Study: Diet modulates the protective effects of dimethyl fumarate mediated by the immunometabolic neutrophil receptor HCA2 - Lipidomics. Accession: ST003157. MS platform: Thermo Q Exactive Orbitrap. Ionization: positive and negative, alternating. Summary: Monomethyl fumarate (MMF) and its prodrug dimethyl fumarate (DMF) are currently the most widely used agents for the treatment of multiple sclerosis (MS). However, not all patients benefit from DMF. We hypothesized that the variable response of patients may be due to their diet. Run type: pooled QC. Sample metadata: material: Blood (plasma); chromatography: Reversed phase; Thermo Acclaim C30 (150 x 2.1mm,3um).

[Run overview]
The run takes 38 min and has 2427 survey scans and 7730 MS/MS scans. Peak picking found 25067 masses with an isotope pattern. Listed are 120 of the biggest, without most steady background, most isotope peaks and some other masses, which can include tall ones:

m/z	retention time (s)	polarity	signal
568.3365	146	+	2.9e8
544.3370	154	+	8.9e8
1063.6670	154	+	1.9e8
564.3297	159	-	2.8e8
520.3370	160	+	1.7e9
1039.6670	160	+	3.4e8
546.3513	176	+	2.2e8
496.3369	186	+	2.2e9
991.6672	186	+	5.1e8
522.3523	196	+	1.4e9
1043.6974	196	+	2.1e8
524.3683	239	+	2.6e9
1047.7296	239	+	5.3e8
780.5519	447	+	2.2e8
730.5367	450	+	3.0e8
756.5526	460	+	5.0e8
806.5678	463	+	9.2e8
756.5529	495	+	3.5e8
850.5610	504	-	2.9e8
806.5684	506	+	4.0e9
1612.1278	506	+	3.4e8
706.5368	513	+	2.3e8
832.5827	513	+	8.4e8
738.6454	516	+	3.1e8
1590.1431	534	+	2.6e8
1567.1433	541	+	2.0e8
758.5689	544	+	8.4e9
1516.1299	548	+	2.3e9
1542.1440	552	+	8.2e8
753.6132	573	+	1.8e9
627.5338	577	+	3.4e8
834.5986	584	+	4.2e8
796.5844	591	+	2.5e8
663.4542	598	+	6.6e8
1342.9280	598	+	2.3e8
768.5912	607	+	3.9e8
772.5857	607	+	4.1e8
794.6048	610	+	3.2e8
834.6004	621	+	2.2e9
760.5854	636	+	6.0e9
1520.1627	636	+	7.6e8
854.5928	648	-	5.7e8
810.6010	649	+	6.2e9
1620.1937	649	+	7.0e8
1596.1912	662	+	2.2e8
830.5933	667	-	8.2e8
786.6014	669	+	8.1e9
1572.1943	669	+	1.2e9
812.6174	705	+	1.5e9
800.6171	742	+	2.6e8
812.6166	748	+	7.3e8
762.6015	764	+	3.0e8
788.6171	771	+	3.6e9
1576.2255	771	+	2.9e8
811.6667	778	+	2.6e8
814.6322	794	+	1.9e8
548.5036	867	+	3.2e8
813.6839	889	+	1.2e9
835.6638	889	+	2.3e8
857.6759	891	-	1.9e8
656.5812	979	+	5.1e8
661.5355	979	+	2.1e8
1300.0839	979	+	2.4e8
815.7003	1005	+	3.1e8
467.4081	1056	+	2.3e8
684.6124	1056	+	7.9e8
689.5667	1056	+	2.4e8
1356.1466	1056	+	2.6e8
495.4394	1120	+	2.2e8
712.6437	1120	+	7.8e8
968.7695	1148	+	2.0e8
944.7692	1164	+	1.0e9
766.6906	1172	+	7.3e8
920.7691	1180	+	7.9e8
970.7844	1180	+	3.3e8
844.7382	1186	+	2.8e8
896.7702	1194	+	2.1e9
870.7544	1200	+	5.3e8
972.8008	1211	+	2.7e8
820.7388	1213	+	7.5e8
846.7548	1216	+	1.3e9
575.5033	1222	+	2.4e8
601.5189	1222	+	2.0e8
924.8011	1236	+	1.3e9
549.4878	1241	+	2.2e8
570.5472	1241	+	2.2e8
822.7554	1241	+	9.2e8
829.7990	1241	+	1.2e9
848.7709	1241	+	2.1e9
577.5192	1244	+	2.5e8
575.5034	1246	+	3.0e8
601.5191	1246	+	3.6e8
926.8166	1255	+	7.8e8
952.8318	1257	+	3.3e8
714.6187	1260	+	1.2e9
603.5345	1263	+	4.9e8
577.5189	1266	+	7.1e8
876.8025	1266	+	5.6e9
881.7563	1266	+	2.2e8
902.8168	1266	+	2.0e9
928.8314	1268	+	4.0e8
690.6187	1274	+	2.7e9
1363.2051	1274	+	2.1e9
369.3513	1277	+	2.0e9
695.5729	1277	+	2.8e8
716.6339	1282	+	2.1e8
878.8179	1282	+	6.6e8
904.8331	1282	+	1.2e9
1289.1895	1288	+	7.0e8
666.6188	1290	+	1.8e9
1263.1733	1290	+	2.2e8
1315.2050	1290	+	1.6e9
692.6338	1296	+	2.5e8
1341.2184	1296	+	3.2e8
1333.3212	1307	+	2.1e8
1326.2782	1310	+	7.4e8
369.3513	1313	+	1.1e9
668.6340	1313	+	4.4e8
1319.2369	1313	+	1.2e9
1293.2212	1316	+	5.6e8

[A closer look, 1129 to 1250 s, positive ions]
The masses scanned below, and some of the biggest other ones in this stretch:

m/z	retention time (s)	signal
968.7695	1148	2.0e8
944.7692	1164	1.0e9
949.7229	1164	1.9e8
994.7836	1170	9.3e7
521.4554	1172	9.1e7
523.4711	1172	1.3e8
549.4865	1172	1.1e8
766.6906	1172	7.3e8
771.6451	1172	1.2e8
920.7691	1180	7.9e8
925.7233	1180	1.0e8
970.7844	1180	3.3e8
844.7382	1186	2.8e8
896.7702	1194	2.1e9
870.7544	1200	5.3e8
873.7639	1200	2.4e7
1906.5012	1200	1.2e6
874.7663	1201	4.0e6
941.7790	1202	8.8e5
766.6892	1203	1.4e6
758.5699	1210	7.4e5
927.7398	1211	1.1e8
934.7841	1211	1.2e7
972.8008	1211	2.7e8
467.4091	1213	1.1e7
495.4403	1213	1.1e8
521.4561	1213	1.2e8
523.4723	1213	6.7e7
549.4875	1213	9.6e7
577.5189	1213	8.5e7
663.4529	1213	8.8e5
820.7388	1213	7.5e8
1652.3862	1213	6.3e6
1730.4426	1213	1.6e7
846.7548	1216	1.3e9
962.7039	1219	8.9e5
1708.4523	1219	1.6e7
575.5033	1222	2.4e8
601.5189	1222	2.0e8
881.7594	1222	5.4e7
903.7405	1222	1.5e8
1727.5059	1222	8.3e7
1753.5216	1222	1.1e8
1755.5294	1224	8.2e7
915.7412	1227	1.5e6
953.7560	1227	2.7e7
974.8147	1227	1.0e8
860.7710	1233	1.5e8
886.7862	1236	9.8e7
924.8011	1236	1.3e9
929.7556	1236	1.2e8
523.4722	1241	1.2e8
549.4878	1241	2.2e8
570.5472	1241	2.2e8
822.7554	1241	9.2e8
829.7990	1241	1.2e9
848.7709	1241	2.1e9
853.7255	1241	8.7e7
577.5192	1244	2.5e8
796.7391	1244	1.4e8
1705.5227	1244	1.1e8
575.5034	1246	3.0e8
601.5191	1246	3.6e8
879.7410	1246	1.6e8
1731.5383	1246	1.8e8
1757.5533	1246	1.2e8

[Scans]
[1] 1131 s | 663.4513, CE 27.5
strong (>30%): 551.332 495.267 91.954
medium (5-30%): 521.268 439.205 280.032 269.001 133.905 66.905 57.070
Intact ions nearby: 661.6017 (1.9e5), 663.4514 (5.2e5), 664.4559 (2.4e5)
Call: [M+H]+ of C42H63O4P; probably Tris(2,4-di-tert-butylphenyl)phosphate, CC(C)(C)c1ccc(OP(=O)(Oc2ccc(C(C)(C)C)cc2C(C)(C)C)Oc2ccc(C(C)(C)C)cc2C(C)(C)C)c(C(C)(C)C)c1 or a near isomer. (p = 0.82).
Annotated peaks: 551.332 C34H48O4P+ (loss of C8H16) | 495.267 C30H40O4P+ (loss of C12H24) | 439.205 C26H32O4P+ | 57.070 C4H9+
Ranked candidates for C42H63O4P [M+H]+: Tris(2,4-di-tert-butylphenyl)phosphate, CC(C)(C)c1ccc(OP(=O)(Oc2ccc(C(C)(C)C)cc2C(C)(C)C)Oc2ccc(C(C)(C)C)cc2C(C)(C)C)c(C(C)(C)C)c1 37% | tris(3,5-ditert-butylphenyl) phosphate, CC(C)(C)c1cc(OP(=O)(Oc2cc(C(C)(C)C)cc(C(C)(C)C)c2)Oc2cc(C(C)(C)C)cc(C(C)(C)C)c2)cc(C(C)(C)C)c1 7% | not listed 56%

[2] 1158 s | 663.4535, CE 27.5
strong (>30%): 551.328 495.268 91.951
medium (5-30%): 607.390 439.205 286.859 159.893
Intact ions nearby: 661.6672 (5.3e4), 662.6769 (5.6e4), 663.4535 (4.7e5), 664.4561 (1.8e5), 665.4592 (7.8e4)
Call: [M+H]+ of C42H63O4P; probably Tris(2,4-di-tert-butylphenyl)phosphate, CC(C)(C)c1ccc(OP(=O)(Oc2ccc(C(C)(C)C)cc2C(C)(C)C)Oc2ccc(C(C)(C)C)cc2C(C)(C)C)c(C(C)(C)C)c1 or a near isomer. (p = 0.73).
Annotated peaks: 607.390 C38H56O4P+ (loss of C4H8) | 551.328 C34H48O4P+ (loss of C8H16) | 495.268 C30H40O4P+ (loss of C12H24) | 439.205 C26H32O4P+
Ranked candidates for C42H63O4P [M+H]+: Tris(2,4-di-tert-butylphenyl)phosphate, CC(C)(C)c1ccc(OP(=O)(Oc2ccc(C(C)(C)C)cc2C(C)(C)C)Oc2ccc(C(C)(C)C)cc2C(C)(C)C)c(C(C)(C)C)c1 48% | tris(3,5-ditert-butylphenyl) phosphate, CC(C)(C)c1cc(OP(=O)(Oc2cc(C(C)(C)C)cc(C(C)(C)C)c2)Oc2cc(C(C)(C)C)cc(C(C)(C)C)c2)cc(C(C)(C)C)c1 4% | not listed 48%

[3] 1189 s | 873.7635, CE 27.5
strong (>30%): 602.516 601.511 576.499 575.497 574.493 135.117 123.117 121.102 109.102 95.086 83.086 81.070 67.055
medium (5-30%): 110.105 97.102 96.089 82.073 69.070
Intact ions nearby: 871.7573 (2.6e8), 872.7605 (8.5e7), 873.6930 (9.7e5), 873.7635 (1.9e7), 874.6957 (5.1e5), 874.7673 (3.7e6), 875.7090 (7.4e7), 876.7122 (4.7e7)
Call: Composition C54H101N2O6+; not identified further. This ion alone may not settle the call. (p = 0.93).
Annotated peaks: 602.516 C38H68NO4+ | 576.499 C36H66NO4+ | 575.497 C32H67N2O6+ | 135.117 C10H15+ | 123.117 C9H15+ | 121.102 C9H13+ | 109.102 C8H13+ | 97.102 C7H13+ | 95.086 C7H11+ | 83.086 C6H11+ | 81.070 C6H9+ | 69.070 C5H9+ | 67.055 C5H7+

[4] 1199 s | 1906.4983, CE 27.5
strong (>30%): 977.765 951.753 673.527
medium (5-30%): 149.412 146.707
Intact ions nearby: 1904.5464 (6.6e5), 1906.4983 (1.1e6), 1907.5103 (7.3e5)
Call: Best ion formula, uncertain: C126H201O12+. This ion alone may not settle the call. Much of the strong signal is not assigned to this ion.

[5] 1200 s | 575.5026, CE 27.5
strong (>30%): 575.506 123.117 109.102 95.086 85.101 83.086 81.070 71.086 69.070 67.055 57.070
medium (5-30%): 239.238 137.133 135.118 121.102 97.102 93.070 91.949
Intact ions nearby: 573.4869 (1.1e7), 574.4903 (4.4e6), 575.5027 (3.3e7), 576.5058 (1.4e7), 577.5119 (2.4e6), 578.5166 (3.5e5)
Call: Composition C37H67O4+; not identified further. (p = 1.00).
Annotated peaks: 575.506 C37H67O4+ precursor | 239.238 C16H31O+ | 137.133 C10H17+ | 135.118 C10H15+ | 123.117 C9H15+ | 121.102 C9H13+ | 109.102 C8H13+ | 97.102 C7H13+ | 95.086 C7H11+ | 93.070 C7H9+ | 85.101 C6H13+ | 83.086 C6H11+ | 81.070 C6H9+ | 71.086 C5H11+ | 69.070 C5H9+ | 67.055 C5H7+ | 57.070 C4H9+

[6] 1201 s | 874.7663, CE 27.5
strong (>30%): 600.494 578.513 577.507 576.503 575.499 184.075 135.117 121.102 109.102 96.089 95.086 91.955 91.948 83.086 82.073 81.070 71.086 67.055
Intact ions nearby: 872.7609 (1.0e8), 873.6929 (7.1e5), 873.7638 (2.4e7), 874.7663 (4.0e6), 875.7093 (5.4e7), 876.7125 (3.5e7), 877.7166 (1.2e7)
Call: Level 3: PC O-43:0 | C51H104NO7P | [M+H]+. Sum composition; the individual chains are not resolved.
Annotated peaks: 184.075 C5H15NO4P+ | 135.117 C10H15+ | 121.102 C9H13+ | 109.102 C8H13+ | 95.086 C7H11+ | 83.086 C6H11+ | 81.070 C6H9+ | 71.086 C5H11+ | 67.055 C5H7+

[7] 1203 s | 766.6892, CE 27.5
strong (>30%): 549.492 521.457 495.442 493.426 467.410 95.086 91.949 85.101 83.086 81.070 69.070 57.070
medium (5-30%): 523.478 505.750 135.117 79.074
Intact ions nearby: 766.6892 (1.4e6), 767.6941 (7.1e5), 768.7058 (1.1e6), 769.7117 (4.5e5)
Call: triacylglycerol; TG 44:1; C47H88O6; [M+NH4]+. Sum composition; the individual chains are not resolved.
Annotated peaks: 549.492 C35H65O4+ | 523.478 C33H63O4+ | 521.457 C33H61O4+ | 495.442 C31H59O4+ | 493.426 C31H57O4+ | 467.410 C29H55O4+ | 135.117 C10H15+ | 95.086 C7H11+ | 85.101 C6H13+ | 83.086 C6H11+ | 81.070 C6H9+ | 69.070 C5H9+ | 57.070 C4H9+

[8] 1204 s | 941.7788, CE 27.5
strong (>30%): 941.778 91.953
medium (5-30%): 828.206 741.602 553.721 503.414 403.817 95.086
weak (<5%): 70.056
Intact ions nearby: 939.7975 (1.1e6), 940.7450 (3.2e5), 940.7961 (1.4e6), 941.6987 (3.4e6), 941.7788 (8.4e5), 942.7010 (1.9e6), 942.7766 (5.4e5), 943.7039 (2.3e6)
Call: Composition C57H106NaO8+; not identified further. This ion alone may not settle the call. The spectrum may be mixed.

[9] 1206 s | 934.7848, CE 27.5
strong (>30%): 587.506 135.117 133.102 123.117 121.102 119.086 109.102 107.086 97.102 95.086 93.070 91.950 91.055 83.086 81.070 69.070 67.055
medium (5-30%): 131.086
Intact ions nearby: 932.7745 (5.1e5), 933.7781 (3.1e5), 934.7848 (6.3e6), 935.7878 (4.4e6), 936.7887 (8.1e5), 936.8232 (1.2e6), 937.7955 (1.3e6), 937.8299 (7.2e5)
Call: Level 3: TG 57:8 | C60H100O6 | [M+NH4]+. Only the total of carbons and double bonds is known.
Annotated peaks: 587.506 C38H67O4+ | 135.117 C10H15+ | 133.102 C10H13+ | 131.086 C10H11+ | 123.117 C9H15+ | 121.102 C9H13+ | 119.086 C9H11+ | 109.102 C8H13+ | 107.086 C8H11+ | 97.102 C7H13+ | 95.086 C7H11+ | 93.070 C7H9+ | 91.055 C7H7+ | 83.086 C6H11+ | 81.070 C6H9+ | 69.070 C5H9+ | 67.055 C5H7+

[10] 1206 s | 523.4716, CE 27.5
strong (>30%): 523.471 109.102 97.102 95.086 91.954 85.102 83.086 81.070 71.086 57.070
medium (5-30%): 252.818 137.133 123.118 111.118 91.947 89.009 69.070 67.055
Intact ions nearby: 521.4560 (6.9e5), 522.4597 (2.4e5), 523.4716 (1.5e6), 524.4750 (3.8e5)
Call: Likely formula C33H64O5 ([M+H-H2O]+, ion C33H63O4+). (p = 0.93).
Annotated peaks: 523.471 C33H63O4+ precursor | 137.133 C10H17+ | 123.118 C9H15+ | 111.118 C8H15+ | 109.102 C8H13+ | 97.102 C7H13+ | 95.086 C7H11+ | 85.102 C6H13+ | 83.086 C6H11+ | 81.070 C6H9+ | 71.086 C5H11+ | 69.070 C5H9+ | 67.055 C5H7+ | 57.070 C4H9+

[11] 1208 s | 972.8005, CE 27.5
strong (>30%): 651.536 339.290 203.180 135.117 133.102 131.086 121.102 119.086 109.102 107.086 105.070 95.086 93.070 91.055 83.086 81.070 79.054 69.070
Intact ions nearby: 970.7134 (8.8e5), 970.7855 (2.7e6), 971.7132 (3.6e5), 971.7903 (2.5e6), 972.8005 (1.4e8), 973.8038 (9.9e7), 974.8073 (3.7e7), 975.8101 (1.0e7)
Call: triacylglycerol; TG 60:10; C63H102O6; [M+NH4]+. Only the total of carbons and double bonds is known.
Annotated peaks: 651.536 C43H71O4+ | 339.290 C21H39O3+ | 203.180 C15H23+ | 135.117 C10H15+ | 133.102 C10H13+ | 131.086 C10H11+ | 121.102 C9H13+ | 119.086 C9H11+ | 109.102 C8H13+ | 107.086 C8H11+ | 105.070 C8H9+ | 95.086 C7H11+ | 93.070 C7H9+ | 91.055 C7H7+ | 83.086 C6H11+ | 81.070 C6H9+ | 79.054 C6H7+ | 69.070 C5H9+

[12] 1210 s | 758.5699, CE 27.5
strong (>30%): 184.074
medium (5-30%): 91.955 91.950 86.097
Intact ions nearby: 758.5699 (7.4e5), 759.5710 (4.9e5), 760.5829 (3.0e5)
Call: Likely formula C42H80NO8P ([M+H]+, ion C42H81NO8P+). (p = 0.74).
Annotated peaks: 184.074 C5H15NO4P+ | 86.097 C5H12N+

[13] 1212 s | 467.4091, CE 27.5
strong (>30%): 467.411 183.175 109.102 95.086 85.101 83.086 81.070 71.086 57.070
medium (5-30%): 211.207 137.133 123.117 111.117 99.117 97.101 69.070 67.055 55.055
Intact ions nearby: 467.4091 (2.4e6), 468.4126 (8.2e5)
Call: Best ion formula, uncertain: C29H55O4+.
Annotated peaks: 467.411 C29H55O4+ precursor | 211.207 C14H27O+ | 183.175 C12H23O+ | 137.133 C10H17+ | 123.117 C9H15+ | 111.117 C8H15+ | 109.102 C8H13+ | 99.117 C7H15+ | 97.101 C7H13+ | 95.086 C7H11+ | 85.101 C6H13+ | 83.086 C6H11+ | 81.070 C6H9+ | 71.086 C5H11+ | 69.070 C5H9+ | 67.055 C5H7+ | 57.070 C4H9+ | 55.055 C4H7+

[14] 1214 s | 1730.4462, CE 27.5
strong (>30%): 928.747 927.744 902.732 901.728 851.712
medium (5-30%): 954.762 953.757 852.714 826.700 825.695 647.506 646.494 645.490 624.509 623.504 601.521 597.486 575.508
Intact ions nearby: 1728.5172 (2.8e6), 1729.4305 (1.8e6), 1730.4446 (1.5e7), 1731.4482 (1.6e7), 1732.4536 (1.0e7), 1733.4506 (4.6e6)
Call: Best ion formula, uncertain: C112H193O12+. This ion alone may not settle the call. Much of the strong signal is not assigned to this ion.

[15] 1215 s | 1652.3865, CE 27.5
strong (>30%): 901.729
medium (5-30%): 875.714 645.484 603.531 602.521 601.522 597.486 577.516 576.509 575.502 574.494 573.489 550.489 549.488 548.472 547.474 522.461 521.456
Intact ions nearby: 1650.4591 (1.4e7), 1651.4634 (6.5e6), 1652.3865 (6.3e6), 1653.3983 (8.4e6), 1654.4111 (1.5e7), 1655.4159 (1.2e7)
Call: Best ion formula, uncertain: C104H188NaO12+. This ion alone may not settle the call. Much of the strong signal is not assigned to this ion.

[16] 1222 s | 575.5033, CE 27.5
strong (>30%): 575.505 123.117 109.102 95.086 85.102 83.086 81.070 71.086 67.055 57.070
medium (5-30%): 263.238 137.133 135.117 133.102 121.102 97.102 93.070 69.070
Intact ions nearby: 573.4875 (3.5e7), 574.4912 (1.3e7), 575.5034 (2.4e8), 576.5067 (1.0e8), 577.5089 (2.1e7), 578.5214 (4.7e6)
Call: Composition C37H67O4+; not identified further. (p = 1.00).
Annotated peaks: 575.505 C37H67O4+ precursor | 263.238 C18H31O+ | 137.133 C10H17+ | 135.117 C10H15+ | 133.102 C10H13+ | 123.117 C9H15+ | 121.102 C9H13+ | 109.102 C8H13+ | 97.102 C7H13+ | 95.086 C7H11+ | 93.070 C7H9+ | 85.102 C6H13+ | 83.086 C6H11+ | 81.070 C6H9+ | 71.086 C5H11+ | 69.070 C5H9+ | 67.055 C5H7+ | 57.070 C4H9+

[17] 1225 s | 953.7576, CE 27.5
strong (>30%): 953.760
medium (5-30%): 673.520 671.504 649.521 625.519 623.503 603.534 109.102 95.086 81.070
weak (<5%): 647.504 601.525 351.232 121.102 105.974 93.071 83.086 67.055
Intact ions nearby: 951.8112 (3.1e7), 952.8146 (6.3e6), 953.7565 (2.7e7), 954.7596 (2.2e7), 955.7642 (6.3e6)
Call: Best ion formula, uncertain: C61H102NaO6+.
Annotated peaks: 953.760 C61H102NaO6+ precursor | 601.525 C39H69O4+ | 121.102 C9H13+ | 109.102 C8H13+ | 95.086 C7H11+ | 93.071 C7H9+ | 83.086 C6H11+ | 81.070 C6H9+ | 67.055 C5H7+

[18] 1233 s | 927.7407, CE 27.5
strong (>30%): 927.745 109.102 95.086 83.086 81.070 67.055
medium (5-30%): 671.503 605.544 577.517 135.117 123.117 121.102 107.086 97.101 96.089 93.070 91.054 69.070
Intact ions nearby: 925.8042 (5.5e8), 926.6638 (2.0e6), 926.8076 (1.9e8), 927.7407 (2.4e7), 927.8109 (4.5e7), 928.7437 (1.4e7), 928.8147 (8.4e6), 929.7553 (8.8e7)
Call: Likely formula C59H100O6 ([M+Na]+, ion C59H100NaO6+). (p = 0.91). Likely class: Glycerolipids.
Annotated peaks: 927.745 C59H100NaO6+ precursor | 671.503 C43H68NaO4+ | 135.117 C10H15+ | 123.117 C9H15+ | 121.102 C9H13+ | 109.102 C8H13+ | 107.086 C8H11+ | 97.101 C7H13+ | 95.086 C7H11+ | 93.070 C7H9+ | 91.054 C7H7+ | 83.086 C6H11+ | 81.070 C6H9+ | 69.070 C5H9+ | 67.055 C5H7+

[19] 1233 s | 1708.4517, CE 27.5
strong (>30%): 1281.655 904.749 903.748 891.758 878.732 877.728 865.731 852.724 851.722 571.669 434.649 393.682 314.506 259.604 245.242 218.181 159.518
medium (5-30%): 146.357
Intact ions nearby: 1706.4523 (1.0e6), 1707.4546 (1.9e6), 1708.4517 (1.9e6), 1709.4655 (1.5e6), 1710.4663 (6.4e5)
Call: Best ion formula, uncertain: C108H196NaO12+. This ion alone may not settle the call. Much of the strong signal is not assigned to this ion.

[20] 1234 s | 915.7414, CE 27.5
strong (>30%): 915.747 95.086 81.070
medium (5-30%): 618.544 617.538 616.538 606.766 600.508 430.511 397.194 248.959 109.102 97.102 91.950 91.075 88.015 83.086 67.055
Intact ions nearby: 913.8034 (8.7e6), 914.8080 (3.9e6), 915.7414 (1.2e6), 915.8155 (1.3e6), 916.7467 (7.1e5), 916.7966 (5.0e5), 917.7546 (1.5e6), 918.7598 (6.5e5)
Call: Best ion formula, uncertain: C58H100NaO6+.
Annotated peaks: 915.747 C58H100NaO6+ precursor | 109.102 C8H13+ | 97.102 C7H13+ | 95.086 C7H11+ | 91.075 C4H11O2+ | 83.086 C6H11+ | 81.070 C6H9+ | 67.055 C5H7+

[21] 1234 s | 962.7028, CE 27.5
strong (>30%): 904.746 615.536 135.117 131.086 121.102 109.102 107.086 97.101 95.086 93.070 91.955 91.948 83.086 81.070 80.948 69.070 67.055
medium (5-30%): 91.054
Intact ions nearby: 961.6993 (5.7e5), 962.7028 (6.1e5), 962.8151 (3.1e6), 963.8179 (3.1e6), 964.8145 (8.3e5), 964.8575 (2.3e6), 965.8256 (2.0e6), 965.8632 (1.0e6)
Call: By mass alone: 135.117 C10H15+, 131.086 C10H11+, 121.102 C9H13+, 109.102 C8H13+, 107.086 C8H11+, 97.101 C7H13+, 95.086 C7H11+, 93.070 C7H9+, 91.054 C7H7+, 83.086 C6H11+, 81.070 C6H9+, 69.070 C5H9+, 67.055 C5H7+. The spectrum may be mixed.

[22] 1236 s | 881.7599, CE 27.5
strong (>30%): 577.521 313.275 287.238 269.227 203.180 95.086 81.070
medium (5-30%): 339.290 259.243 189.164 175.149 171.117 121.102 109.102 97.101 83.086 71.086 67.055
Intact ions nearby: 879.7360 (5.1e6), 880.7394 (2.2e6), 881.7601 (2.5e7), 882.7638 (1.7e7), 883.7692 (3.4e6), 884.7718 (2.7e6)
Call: Best ion formula, uncertain: C57H101O6+.
Annotated peaks: 577.521 C37H69O4+ | 339.290 C21H39O3+ | 313.275 C19H37O3+ | 287.238 C20H31O+ | 269.227 C20H29+ | 259.243 C19H31+ | 203.180 C15H23+ | 189.164 C14H21+ | 175.149 C13H19+ | 171.117 C13H15+ | 121.102 C9H13+ | 109.102 C8H13+ | 97.101 C7H13+ | 95.086 C7H11+ | 83.086 C6H11+ | 81.070 C6H9+ | 71.086 C5H11+ | 67.055 C5H7+

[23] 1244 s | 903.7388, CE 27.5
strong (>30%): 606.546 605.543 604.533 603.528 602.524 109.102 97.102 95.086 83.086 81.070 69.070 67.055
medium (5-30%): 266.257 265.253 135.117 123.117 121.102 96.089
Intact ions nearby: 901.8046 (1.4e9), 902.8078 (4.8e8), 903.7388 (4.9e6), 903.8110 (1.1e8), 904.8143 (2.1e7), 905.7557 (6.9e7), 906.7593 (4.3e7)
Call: Best ion formula, uncertain: C57H100NaO6+. (p = 0.75) The spectrum may be mixed.
Annotated peaks: 265.253 C18H33O+ | 135.117 C10H15+ | 123.117 C9H15+ | 121.102 C9H13+ | 109.102 C8H13+ | 97.102 C7H13+ | 95.086 C7H11+ | 83.086 C6H11+ | 81.070 C6H9+ | 69.070 C5H9+ | 67.055 C5H7+

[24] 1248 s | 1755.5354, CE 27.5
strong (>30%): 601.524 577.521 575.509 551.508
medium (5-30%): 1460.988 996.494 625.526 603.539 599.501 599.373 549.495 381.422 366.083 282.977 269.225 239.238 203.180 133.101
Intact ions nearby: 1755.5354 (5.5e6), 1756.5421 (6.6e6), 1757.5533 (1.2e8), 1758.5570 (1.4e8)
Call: Composition C112H204NO12+; not identified further. This ion alone may not settle the call. Much of the strong signal is not assigned to this ion.

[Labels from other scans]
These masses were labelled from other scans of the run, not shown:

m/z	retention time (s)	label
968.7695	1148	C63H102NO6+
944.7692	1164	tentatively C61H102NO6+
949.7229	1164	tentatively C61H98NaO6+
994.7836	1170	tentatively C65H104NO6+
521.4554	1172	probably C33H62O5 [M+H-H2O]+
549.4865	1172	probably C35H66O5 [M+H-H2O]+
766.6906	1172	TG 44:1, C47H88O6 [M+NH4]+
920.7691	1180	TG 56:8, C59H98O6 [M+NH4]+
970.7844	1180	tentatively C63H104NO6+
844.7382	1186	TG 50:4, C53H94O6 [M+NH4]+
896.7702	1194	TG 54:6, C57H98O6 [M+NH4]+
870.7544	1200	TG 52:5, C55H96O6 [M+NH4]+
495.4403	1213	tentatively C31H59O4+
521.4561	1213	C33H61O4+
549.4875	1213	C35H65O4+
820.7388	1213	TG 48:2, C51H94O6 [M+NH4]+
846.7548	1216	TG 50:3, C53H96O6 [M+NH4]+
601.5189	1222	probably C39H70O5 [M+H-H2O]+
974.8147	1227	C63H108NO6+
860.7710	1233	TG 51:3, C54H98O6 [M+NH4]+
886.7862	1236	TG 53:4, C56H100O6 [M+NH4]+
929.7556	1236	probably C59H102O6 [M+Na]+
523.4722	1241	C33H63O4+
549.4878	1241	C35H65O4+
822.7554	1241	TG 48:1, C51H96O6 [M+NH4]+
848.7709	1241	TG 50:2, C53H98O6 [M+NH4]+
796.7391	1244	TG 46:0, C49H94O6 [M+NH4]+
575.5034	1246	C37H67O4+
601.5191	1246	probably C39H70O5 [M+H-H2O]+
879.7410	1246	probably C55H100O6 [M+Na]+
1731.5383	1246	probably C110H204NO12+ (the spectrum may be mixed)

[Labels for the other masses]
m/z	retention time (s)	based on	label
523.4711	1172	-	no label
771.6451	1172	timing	probably [M+Na]+ of the molecule that gives 766.6906 (TG 44:1)
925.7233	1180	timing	probably [M+Na]+ of the molecule that gives 920.7691 (TG 56:8)
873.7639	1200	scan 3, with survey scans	probably an isotope peak of 870.7544, and not the ion that its scan alone suggests
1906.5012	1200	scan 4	tentatively C126H201O12+ (the spectrum may be mixed)
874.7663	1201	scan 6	PC O-43:0, C51H104NO7P [M+H]+
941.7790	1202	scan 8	probably C57H106NaO8+ (the spectrum may be mixed)
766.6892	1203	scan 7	TG 44:1, C47H88O6 [M+NH4]+
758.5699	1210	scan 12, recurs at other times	probably C42H80NO8P [M+H]+ (perhaps background, or a peak's tail)
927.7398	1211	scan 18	probably C59H100O6 [M+Na]+
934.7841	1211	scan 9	TG 57:8, C60H100O6 [M+NH4]+
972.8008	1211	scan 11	TG 60:10, C63H102O6 [M+NH4]+
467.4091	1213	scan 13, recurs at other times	tentatively C29H55O4+ (perhaps background, or a peak's tail)
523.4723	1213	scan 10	probably C33H64O5 [M+H-H2O]+
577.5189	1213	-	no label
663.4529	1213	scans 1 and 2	likely Tris(2,4-di-tert-butylphenyl)phosphate or an isomer, C42H63O4P [M+H]+, usually a lab contaminant
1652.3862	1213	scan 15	tentatively C104H188NaO12+ (the spectrum may be mixed)
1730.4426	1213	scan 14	tentatively C112H193O12+ (the spectrum may be mixed)
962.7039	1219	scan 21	no label
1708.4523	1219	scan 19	tentatively C108H196NaO12+ (the spectrum may be mixed)
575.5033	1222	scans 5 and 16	C37H67O4+
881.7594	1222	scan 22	tentatively C57H101O6+
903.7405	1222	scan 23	tentatively C57H100NaO6+ (the spectrum may be mixed)
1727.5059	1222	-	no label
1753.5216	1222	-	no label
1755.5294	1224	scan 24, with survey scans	probably an isotope peak of 1753.5216, and not the ion that its scan alone suggests
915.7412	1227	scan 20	tentatively C58H100NaO6+
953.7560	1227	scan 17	tentatively C61H102NaO6+
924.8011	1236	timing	probably [M+NH4]+ of the molecule that gives 929.7556 (C59H102O6)
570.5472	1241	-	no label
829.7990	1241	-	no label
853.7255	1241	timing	probably [M+Na]+ of the molecule that gives 848.7709 (TG 50:2)
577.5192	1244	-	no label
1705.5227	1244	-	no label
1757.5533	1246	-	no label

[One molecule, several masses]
- At 1172 s, 2 masses probably come from one molecule, TG 44:1 (C47H88O6): 766.6906 [M+NH4]+ and 771.6451 [M+Na]+.
- At 1180 s, 2 masses probably come from one molecule, TG 56:8 (C59H98O6): 920.7691 [M+NH4]+ and 925.7233 [M+Na]+.
- At 1236 s, 2 masses probably come from one molecule, C59H102O6: 929.7556 [M+Na]+ and 924.8011 [M+NH4]+.
- At 1241 s, 2 masses probably come from one molecule, TG 50:2 (C53H98O6): 848.7709 [M+NH4]+ and 853.7255 [M+Na]+.